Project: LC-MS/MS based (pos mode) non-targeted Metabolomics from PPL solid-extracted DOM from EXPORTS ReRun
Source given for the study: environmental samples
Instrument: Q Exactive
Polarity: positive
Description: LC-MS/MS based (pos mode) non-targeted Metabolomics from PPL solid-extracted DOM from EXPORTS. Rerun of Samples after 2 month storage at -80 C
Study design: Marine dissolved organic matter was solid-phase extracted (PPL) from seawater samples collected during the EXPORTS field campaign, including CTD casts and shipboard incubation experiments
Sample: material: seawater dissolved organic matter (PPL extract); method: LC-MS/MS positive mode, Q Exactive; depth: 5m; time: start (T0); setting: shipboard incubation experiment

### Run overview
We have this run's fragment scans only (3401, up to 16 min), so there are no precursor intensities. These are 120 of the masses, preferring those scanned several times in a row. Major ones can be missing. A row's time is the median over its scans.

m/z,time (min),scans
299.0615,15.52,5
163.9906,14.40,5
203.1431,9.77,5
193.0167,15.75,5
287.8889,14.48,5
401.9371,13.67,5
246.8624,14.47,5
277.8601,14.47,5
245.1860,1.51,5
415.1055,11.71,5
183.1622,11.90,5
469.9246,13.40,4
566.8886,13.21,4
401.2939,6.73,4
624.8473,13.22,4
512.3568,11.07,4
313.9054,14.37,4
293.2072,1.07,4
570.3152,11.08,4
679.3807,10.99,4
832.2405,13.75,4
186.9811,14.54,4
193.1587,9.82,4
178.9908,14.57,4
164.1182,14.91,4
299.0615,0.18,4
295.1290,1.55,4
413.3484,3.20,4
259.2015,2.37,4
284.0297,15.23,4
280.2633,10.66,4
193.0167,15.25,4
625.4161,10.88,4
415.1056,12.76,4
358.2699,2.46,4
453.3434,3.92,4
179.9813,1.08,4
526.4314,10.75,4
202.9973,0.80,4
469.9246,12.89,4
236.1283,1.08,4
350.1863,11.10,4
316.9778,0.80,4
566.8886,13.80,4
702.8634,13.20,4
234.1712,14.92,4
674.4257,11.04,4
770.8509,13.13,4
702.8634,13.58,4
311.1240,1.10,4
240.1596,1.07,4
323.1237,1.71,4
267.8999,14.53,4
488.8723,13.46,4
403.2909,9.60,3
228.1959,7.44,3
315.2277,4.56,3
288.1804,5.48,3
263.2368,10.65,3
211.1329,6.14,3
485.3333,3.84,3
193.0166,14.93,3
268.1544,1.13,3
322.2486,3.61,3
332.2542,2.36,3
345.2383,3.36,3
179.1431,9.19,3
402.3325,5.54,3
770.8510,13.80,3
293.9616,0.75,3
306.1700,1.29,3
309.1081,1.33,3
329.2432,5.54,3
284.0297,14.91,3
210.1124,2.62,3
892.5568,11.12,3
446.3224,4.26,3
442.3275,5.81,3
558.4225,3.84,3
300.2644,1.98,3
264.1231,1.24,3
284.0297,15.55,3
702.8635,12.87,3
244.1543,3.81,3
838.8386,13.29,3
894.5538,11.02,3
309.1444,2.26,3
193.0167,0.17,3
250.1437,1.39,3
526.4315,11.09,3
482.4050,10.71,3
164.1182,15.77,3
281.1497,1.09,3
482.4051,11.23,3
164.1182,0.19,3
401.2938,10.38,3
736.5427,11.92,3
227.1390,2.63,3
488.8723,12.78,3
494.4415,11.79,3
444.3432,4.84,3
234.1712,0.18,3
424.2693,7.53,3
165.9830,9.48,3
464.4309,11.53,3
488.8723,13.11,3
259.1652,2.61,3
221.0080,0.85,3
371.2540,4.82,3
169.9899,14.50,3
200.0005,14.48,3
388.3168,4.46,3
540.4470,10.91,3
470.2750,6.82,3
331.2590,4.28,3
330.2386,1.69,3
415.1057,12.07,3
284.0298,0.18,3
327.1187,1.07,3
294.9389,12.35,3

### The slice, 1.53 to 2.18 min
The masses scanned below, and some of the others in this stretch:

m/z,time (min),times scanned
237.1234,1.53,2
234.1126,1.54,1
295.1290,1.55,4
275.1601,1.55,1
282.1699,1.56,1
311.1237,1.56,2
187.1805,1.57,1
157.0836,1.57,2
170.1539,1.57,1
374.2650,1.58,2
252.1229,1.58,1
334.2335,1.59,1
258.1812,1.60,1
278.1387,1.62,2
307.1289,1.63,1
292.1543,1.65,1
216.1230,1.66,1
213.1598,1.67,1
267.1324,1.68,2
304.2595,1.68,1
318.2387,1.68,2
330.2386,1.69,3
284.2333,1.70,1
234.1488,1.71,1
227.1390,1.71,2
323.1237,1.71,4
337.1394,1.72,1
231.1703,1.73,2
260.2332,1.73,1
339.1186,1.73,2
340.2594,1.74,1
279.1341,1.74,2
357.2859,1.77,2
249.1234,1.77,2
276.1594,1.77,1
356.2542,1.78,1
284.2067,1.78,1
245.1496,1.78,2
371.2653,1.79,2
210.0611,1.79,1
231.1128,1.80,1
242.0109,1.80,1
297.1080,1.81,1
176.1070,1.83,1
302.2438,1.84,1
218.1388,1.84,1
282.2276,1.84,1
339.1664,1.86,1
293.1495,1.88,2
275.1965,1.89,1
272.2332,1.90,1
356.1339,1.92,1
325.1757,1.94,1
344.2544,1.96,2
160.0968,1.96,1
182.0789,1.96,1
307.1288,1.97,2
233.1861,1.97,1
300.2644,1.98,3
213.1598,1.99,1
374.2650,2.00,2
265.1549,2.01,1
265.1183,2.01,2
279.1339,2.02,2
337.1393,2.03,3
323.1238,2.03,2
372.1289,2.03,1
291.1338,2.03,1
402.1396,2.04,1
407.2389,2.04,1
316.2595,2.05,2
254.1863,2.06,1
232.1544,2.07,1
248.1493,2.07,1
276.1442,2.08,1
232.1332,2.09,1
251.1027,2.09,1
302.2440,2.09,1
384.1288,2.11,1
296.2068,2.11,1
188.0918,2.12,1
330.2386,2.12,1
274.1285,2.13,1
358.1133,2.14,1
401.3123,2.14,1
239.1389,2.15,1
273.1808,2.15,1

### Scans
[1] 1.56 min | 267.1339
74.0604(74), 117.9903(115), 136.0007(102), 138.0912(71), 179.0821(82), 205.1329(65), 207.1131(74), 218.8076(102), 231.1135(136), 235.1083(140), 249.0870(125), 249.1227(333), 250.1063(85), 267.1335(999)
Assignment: Best ion formula, uncertain: C13H19N2O4+. Confidence 0.57.
Structure candidates for C13H18N2O4 [M+H]+, most likely first: COc1cc(OC)nc(C2CCCCC2C(=O)O)n1: 0.10; Atransfusarin, COC(=O)CNC(=O)c1ccc(CCC(C)O)cn1: 0.06; something else: 0.84
Fragment ions: 74.0604 C3H8NO+; 138.0912 C8H12NO+; 179.0821 C9H11N2O2+ (loss of C4H8O2); 207.1131 C11H15N2O2+ (loss of C2H4O2); 231.1135 C13H15N2O2+ (loss of 2 H2O); 235.1083 C12H15N2O3+ (loss of CH4O); 267.1335 C13H19N2O4+ (precursor)

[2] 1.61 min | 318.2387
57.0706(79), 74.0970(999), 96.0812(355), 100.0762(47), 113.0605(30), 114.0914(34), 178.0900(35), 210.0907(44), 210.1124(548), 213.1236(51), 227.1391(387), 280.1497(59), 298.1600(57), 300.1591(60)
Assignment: Ion C15H32N3O4+, likely [M+NH4]+ of C15H28N2O4; structure open. A better scan would help confirm this. Confidence 0.81.
Fragment ions: 57.0706 C4H9+; 74.0970 C4H12N+; 96.0812 C6H10N+; 100.0762 C5H10NO+

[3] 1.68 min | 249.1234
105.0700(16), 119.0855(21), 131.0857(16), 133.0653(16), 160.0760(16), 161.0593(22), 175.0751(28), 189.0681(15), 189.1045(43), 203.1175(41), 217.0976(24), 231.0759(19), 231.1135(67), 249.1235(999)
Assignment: The ion is C13H17N2O3+. A better scan would help confirm this. Confidence 0.94.
Fragment ions: 105.0700 C8H9+; 119.0855 C9H11+; 131.0857 C10H11+; 133.0653 C9H9O+; 160.0760 C10H10NO+ (loss of C3H7NO2); 161.0593 C10H9O2+ (loss of C3H8N2O); 175.0751 C11H11O2+ (loss of C2H6N2O); 203.1175 C12H15N2O+ (loss of CH2O2); 217.0976 C12H13N2O2+ (loss of CH4O); 231.1135 C13H15N2O2+ (loss of H2O); 249.1235 C13H17N2O3+ (precursor)

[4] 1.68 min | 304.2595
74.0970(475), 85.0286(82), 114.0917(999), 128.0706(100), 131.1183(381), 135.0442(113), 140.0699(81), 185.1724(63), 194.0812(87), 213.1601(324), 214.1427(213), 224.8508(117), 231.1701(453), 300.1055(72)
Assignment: Ion C15H34N3O3+, likely [M+NH4]+ of C15H30N2O3; structure open. Confidence 0.73.
Fragment ions: 74.0970 C4H12N+; 85.0286 C4H5O2+; 114.0917 C6H12NO+; 128.0706 C6H10NO2+; 131.1183 C6H15N2O+; 135.0442 C8H7O2+; 231.1701 C11H23N2O3+ (loss of C4H11N)

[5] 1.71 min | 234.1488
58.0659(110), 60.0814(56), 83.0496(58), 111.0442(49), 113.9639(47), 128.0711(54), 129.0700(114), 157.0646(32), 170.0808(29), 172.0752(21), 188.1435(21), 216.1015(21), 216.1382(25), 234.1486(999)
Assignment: The ion is C14H20NO2+. Confidence 0.97.
Fragment ions: 58.0659 C3H8N+; 60.0814 C3H10N+; 83.0496 C5H7O+; 111.0442 C6H7O2+; 128.0711 C6H10NO2+; 129.0700 C10H9+; 157.0646 C11H9O+; 172.0752 C11H10NO+; 188.1435 C13H18N+ (loss of CH2O2); 216.1382 C14H18NO+ (loss of H2O); 234.1486 C14H20NO2+ (precursor)

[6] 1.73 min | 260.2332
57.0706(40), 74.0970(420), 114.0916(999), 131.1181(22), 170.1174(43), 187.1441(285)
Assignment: Candidate ion formulas, none certain: C13H30N3O2+ 0.78. Top candidate: [M+H]+ of C13H29N3O2. If C13H30N3O2+: peaks explained: 187.1441 C9H19N2O2+, 114.0916 C6H12NO+, 74.0970 C4H12N+, 57.0706 C4H9+.

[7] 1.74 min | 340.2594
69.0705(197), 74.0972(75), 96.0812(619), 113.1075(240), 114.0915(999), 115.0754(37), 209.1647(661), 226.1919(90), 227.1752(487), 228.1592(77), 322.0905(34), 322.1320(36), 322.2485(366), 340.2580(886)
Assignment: Candidate ion formulas, none certain: C18H34N3O3+ 0.90. Top candidate: [M+H]+ of C18H33N3O3. If C18H34N3O3+: peaks explained: 228.1592 C12H22NO3+, 227.1752 C12H23N2O2+, 226.1919 C12H24N3O+, 209.1647 C12H21N2O+, 114.0915 C6H12NO+, 113.1075 C6H13N2+, 96.0812 C6H10N+, 74.0972 C4H12N+, 69.0705 C5H9+.

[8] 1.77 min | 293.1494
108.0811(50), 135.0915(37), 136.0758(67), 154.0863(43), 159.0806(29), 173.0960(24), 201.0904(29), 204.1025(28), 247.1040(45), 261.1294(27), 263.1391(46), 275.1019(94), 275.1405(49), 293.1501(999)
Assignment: The ion is C15H21N2O4+. Confidence 0.94.
Fragment ions: 108.0811 C7H10N+; 135.0915 C8H11N2+; 136.0758 C8H10NO+; 154.0863 C8H12NO2+; 159.0806 C11H11O+; 173.0960 C12H13O+; 204.1025 C12H14NO2+ (loss of C3H7NO2); 263.1391 C14H19N2O3+ (loss of CH2O); 275.1405 C15H19N2O3+ (loss of H2O); 293.1501 C15H21N2O4+ (precursor)

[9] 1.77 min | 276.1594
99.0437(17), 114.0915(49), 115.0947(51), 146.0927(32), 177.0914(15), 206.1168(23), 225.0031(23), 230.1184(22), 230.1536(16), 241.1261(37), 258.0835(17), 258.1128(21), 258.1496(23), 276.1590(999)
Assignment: Ion C16H22NO3+, likely [M+H]+ of C16H21NO3; structure open.

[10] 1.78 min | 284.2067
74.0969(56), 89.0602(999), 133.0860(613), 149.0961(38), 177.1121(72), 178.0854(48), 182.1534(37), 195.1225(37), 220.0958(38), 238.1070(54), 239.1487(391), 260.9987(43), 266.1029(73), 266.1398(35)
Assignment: Ion C12H30NO6+, likely [M+NH4]+ of C12H26O6; structure open. Confidence 0.81.
Fragment ions: 89.0602 C4H9O2+; 133.0860 C6H13O3+; 239.1487 C10H23O6+ (loss of C2H7N)

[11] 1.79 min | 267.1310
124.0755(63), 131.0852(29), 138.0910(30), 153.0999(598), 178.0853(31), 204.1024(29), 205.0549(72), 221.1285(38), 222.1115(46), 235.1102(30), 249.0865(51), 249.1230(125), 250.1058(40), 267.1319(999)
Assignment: Best ion formula, uncertain: C11H20N2NaO4+. Confidence 0.70.
Fragment ions: 124.0755 C7H10NO+; 131.0852 C10H11+; 138.0910 C8H12NO+; 153.0999 C6H14N2NaO+; 178.0853 C8H13NNaO2+ (loss of C3H7NO2); 222.1115 C10H17NNaO3+ (loss of CH3NO); 250.1058 C11H17NNaO4+ (loss of NH3); 267.1319 C11H20N2NaO4+ (precursor)

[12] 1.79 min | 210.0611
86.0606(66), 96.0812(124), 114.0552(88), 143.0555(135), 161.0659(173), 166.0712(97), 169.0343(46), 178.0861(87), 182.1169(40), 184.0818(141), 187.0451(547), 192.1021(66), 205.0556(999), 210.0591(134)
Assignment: Not annotated.

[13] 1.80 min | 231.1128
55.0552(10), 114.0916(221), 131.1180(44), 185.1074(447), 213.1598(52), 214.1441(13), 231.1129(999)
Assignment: Ion C13H15N2O2+, likely [M+H]+ of C13H14N2O2; structure open. Confidence 0.85.
Fragment ions: 185.1074 C12H13N2+ (loss of CH2O2); 231.1129 C13H15N2O2+ (precursor)

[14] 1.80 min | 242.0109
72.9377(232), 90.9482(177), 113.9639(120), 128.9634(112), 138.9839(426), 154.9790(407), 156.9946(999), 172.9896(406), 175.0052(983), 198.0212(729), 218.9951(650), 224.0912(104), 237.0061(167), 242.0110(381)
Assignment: Reads as iron adduct ion (FeC8H12NO4+). Confidence 0.91.

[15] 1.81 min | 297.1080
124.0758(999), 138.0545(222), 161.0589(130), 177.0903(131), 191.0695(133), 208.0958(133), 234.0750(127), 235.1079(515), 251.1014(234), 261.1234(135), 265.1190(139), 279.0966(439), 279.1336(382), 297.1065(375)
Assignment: The ion is C13H17N2O6+. A better scan would help confirm this.

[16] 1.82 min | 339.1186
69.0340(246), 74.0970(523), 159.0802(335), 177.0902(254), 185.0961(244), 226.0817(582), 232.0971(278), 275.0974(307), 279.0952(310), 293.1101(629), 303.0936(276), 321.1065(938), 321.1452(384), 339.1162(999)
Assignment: By mass alone: 74.0970 C4H12N+, 69.0340 C4H5O+.

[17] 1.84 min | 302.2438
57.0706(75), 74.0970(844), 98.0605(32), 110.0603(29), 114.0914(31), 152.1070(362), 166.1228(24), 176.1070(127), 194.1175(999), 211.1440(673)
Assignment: Best ion formula, uncertain: C15H32N3O3+. Another ion of the same compound would help confirm this. Some main peaks are unassigned, so the spectrum may be mixed.

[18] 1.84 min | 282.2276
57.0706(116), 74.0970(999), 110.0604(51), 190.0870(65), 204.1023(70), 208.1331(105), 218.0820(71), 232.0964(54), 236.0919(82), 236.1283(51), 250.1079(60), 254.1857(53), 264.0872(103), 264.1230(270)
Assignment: By mass alone: 74.0970 C4H12N+.

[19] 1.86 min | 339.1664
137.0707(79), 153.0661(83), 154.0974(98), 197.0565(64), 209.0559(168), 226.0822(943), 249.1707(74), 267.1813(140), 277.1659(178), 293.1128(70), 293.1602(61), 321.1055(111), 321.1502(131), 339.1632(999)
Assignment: By mass alone: 154.0974 C7H12N3O+, 153.0661 C7H9N2O2+. Candidate ion formulas, none certain: C15H23N4O5+ 0.44.

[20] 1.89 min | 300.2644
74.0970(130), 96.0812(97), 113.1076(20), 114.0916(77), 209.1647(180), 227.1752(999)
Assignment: Best ion formula, uncertain: C16H34N3O2+. Confidence 0.67.
Fragment ions: 74.0970 C4H12N+; 96.0812 C6H10N+; 114.0916 C6H12NO+; 227.1752 C12H23N2O2+ (loss of C4H11N)

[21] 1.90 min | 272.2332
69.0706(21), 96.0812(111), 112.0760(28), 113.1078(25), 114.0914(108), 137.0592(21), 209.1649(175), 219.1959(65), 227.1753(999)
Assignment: Neutral losses: C2H7N to 227.1753. Candidate ion formulas, none certain: C14H30N3O2+ 0.77. Top candidate: [M+H]+ of C14H29N3O2. If C14H30N3O2+: fragment formulas: 227.1753 C12H23N2O2+, 209.1649 C12H21N2O+, 114.0914 C6H12NO+, 96.0812 C6H10N+.

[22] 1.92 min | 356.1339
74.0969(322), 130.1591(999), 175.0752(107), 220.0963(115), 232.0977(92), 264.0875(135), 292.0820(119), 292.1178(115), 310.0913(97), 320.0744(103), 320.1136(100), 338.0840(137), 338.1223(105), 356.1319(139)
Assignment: Ion C16H22NO8+, likely [M+H]+ of C16H21NO8; structure open.

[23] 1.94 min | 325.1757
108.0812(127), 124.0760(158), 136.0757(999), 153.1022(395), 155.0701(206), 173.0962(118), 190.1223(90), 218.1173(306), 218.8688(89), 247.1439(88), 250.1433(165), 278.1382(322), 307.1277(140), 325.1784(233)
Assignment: Best ion formula, uncertain: C16H25N2O5+. Confidence 0.60.
Fragment ions: 108.0812 C7H10N+; 124.0760 C7H10NO+; 136.0757 C8H10NO+; 153.1022 C8H13N2O+; 155.0701 C8H11O3+; 173.0962 C12H13O+; 190.1223 C12H16NO+; 218.1173 C13H16NO2+; 247.1439 C14H19N2O2+ (loss of C2H6O3); 325.1784 C16H25N2O5+ (precursor)

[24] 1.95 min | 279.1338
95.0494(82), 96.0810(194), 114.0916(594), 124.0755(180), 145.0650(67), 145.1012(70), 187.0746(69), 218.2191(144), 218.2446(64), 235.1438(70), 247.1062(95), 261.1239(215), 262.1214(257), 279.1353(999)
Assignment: Best ion formula, uncertain: C14H19N2O4+. Confidence 0.84.
Fragment ions: 95.0494 C6H7O+; 96.0810 C6H10N+; 114.0916 C6H12NO+; 124.0755 C7H10NO+; 145.0650 C10H9O+; 145.1012 C11H13+; 235.1438 C13H19N2O2+ (loss of CO2); 261.1239 C14H17N2O3+ (loss of H2O); 279.1353 C14H19N2O4+ (precursor)

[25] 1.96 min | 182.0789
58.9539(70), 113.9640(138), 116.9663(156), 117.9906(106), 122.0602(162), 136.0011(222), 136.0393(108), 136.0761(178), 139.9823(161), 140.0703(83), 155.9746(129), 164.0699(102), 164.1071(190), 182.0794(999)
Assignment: The ion is C7H13NNaO3+. Another ion of the same compound would help confirm this.

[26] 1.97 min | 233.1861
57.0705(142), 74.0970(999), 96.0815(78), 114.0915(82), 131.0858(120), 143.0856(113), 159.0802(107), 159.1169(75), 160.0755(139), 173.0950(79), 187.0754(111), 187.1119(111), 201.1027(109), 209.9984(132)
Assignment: By mass alone: 114.0915 C6H12NO+, 74.0970 C4H12N+, 57.0705 C4H9+. Candidate ion formulas, none certain: C11H25N2O3+ 0.09.

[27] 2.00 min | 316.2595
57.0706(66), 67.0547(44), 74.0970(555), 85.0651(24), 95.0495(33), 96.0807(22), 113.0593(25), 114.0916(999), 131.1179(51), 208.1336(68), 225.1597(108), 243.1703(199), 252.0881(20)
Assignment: Candidate ion formulas, none certain: C16H34N3O3+ 0.50. Top candidate: [M+H]+ of C16H33N3O3. If C16H34N3O3+: assigned product ions: 243.1703 C12H23N2O3+, 131.1179 C6H15N2O+, 114.0916 C6H12NO+, 74.0970 C4H12N+, 67.0547 C5H7+, 57.0706 C4H9+.

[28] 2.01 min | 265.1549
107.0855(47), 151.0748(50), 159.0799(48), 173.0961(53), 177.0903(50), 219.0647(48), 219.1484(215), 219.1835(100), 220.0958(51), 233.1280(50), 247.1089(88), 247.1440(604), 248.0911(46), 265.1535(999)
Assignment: Neutral losses: H2O to 247.1440. By mass alone: 173.0961 C12H13O+, 107.0855 C8H11+.

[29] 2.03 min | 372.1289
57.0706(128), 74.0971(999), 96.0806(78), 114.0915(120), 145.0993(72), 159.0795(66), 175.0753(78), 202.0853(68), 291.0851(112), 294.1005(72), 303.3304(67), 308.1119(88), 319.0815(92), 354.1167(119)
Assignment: Best ion formula, uncertain: C16H22NO9+. A better scan would help confirm this. Confidence 0.90.
Fragment ions: 57.0706 C4H9+; 175.0753 C11H11O2+; 319.0815 C16H15O7+ (loss of 2 H2O + NH3)

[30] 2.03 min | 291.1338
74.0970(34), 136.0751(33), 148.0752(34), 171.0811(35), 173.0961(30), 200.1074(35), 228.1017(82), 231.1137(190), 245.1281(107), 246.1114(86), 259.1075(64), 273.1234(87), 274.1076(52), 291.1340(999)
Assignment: The ion is C15H19N2O4+. Confidence 0.98.
Fragment ions: 74.0970 C4H12N+; 136.0751 C8H10NO+; 148.0752 C9H10NO+; 171.0811 C12H11O+; 173.0961 C12H13O+; 200.1074 C13H14NO+ (loss of C2H5NO3); 228.1017 C14H14NO2+ (loss of CH5NO2); 231.1137 C13H15N2O2+ (loss of C2H4O2); 259.1075 C14H15N2O3+ (loss of CH4O); 273.1234 C15H17N2O3+ (loss of H2O); 274.1076 C15H16NO4+ (loss of NH3); 291.1340 C15H19N2O4+ (precursor)

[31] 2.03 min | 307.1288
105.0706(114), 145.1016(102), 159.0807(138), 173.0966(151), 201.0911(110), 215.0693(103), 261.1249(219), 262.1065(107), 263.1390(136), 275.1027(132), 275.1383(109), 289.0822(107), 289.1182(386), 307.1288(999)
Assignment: Best ion formula, uncertain: C15H19N2O5+. A better scan would help confirm this. Confidence 0.81.
Fragment ions: 105.0706 C8H9+; 145.1016 C11H13+; 159.0807 C11H11O+; 173.0966 C12H13O+; 201.0911 C13H13O2+; 261.1249 C14H17N2O3+ (loss of CH2O2); 263.1390 C14H19N2O3+ (loss of CO2); 275.1027 C14H15N2O4+ (loss of CH4O); 289.1182 C15H17N2O4+ (loss of H2O); 307.1288 C15H19N2O5+ (precursor)

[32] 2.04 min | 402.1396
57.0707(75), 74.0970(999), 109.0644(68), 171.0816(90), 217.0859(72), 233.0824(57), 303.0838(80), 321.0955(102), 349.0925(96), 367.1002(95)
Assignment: Best ion formula, uncertain: C17H24NO10+. Another ion of the same compound would help confirm this. Confidence 0.72.
Fragment ions: 57.0707 C4H9+; 74.0970 C4H12N+; 109.0644 C7H9O+; 171.0816 C12H11O+; 217.0859 C13H13O3+; 233.0824 C13H13O4+; 349.0925 C17H17O8+ (loss of 2 H2O + NH3)

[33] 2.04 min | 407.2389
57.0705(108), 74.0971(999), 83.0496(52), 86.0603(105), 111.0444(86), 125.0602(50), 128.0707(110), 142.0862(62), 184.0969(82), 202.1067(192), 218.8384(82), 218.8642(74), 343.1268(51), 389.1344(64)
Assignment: Best ion formula, uncertain: C18H35N2O8+. Another ion of the same compound would help confirm this. Confidence 0.69.
Fragment ions: 57.0705 C4H9+; 74.0971 C4H12N+; 83.0496 C5H7O+; 86.0603 C4H8NO+; 111.0444 C6H7O2+; 125.0602 C7H9O2+; 128.0707 C6H10NO2+; 142.0862 C7H12NO2+; 184.0969 C9H14NO3+

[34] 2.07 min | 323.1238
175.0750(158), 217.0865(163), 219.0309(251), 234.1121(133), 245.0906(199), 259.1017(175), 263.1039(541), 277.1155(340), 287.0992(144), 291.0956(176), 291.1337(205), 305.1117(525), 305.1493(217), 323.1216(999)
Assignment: Neutral losses: C2H4O2 to 263.1039.

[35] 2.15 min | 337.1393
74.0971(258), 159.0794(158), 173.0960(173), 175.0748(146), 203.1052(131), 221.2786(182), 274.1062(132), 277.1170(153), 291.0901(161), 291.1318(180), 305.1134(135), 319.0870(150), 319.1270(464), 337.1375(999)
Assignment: Neutral losses: CH4O to 305.1134. By mass alone: 74.0971 C4H12N+.

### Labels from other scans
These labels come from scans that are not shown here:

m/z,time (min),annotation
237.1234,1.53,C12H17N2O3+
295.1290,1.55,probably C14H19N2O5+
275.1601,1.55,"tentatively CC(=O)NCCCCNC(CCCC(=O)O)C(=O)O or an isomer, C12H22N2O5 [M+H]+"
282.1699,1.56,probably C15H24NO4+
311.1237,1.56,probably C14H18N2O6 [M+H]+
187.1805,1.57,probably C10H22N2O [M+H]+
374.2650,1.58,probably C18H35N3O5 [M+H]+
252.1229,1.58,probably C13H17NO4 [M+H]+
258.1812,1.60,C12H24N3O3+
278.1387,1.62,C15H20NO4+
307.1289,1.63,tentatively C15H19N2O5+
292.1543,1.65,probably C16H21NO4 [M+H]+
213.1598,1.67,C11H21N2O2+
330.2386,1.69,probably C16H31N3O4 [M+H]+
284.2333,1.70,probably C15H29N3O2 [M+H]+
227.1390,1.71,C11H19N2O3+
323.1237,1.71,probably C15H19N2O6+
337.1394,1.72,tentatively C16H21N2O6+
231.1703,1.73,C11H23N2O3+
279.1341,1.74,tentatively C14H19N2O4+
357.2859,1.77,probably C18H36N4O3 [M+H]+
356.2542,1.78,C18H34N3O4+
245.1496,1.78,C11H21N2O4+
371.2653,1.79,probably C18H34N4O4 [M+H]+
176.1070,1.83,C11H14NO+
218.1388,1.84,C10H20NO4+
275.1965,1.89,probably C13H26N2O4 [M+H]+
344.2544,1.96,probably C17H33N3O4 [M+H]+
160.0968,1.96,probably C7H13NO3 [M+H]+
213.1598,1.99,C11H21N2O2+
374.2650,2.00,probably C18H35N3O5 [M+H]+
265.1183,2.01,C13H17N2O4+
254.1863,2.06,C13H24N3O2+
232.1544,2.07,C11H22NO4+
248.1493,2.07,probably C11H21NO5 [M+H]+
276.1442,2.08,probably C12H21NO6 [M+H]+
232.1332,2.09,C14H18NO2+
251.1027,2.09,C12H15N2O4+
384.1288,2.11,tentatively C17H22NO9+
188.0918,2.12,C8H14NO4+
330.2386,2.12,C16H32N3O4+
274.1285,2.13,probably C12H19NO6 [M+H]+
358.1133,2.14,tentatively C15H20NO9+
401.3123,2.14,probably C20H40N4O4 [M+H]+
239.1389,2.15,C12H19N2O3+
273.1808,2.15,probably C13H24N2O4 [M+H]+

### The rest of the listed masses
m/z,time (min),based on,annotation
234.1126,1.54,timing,probably [M+H-H2O]+ of the molecule that gives 252.1229 (C13H17NO4)
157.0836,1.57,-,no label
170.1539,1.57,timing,probably [M+H-NH3]+ of the molecule that gives 187.1805 (C10H22N2O)
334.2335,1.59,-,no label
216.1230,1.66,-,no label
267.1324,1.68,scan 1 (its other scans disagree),tentatively C13H19N2O4+
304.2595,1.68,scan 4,probably C15H30N2O3 [M+NH4]+
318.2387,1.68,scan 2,probably C15H28N2O4 [M+NH4]+
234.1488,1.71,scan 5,C14H20NO2+
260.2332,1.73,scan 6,no label
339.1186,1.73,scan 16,no label
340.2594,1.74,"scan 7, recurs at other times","no label (perhaps background, or a peak's tail)"
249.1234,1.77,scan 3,probably C13H17N2O3+
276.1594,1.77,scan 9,probably C16H21NO3 [M+H]+
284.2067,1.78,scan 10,probably C12H26O6 [M+NH4]+
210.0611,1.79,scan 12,no label
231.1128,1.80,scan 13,probably C13H14N2O2 [M+H]+
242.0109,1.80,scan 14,probably an iron adduct ion
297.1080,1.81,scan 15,probably C13H17N2O6+
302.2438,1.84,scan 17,tentatively C15H32N3O3+ (the spectrum may be mixed)
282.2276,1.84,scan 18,no label
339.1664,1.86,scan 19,no label
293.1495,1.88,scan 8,C15H21N2O4+
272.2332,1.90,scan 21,no label
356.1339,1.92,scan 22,probably C16H21NO8 [M+H]+
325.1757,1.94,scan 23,tentatively C16H25N2O5+
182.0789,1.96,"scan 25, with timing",probably [M+Na]+ of the molecule that gives 160.0968 (C7H13NO3)
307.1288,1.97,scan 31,tentatively C15H19N2O5+
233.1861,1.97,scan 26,no label
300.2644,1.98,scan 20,tentatively C16H34N3O2+
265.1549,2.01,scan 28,no label
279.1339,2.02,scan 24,tentatively C14H19N2O4+
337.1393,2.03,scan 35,no label
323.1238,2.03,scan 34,no label
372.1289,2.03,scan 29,tentatively C16H22NO9+
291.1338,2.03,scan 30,C15H19N2O4+
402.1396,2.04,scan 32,tentatively C17H24NO10+
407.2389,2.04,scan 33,tentatively C18H35N2O8+
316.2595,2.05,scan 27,no label
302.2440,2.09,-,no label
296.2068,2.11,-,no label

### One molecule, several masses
- At 1.57 min, 2 masses probably come from one molecule, C10H22N2O: 187.1805 [M+H]+ and 170.1539 [M+H-NH3]+.
- At 1.58 min, 2 masses probably come from one molecule, C13H17NO4: 252.1229 [M+H]+ and 234.1126 [M+H-H2O]+.
- At 1.96 min, 2 masses probably come from one molecule, C7H13NO3: 160.0968 [M+H]+ and 182.0789 [M+Na]+.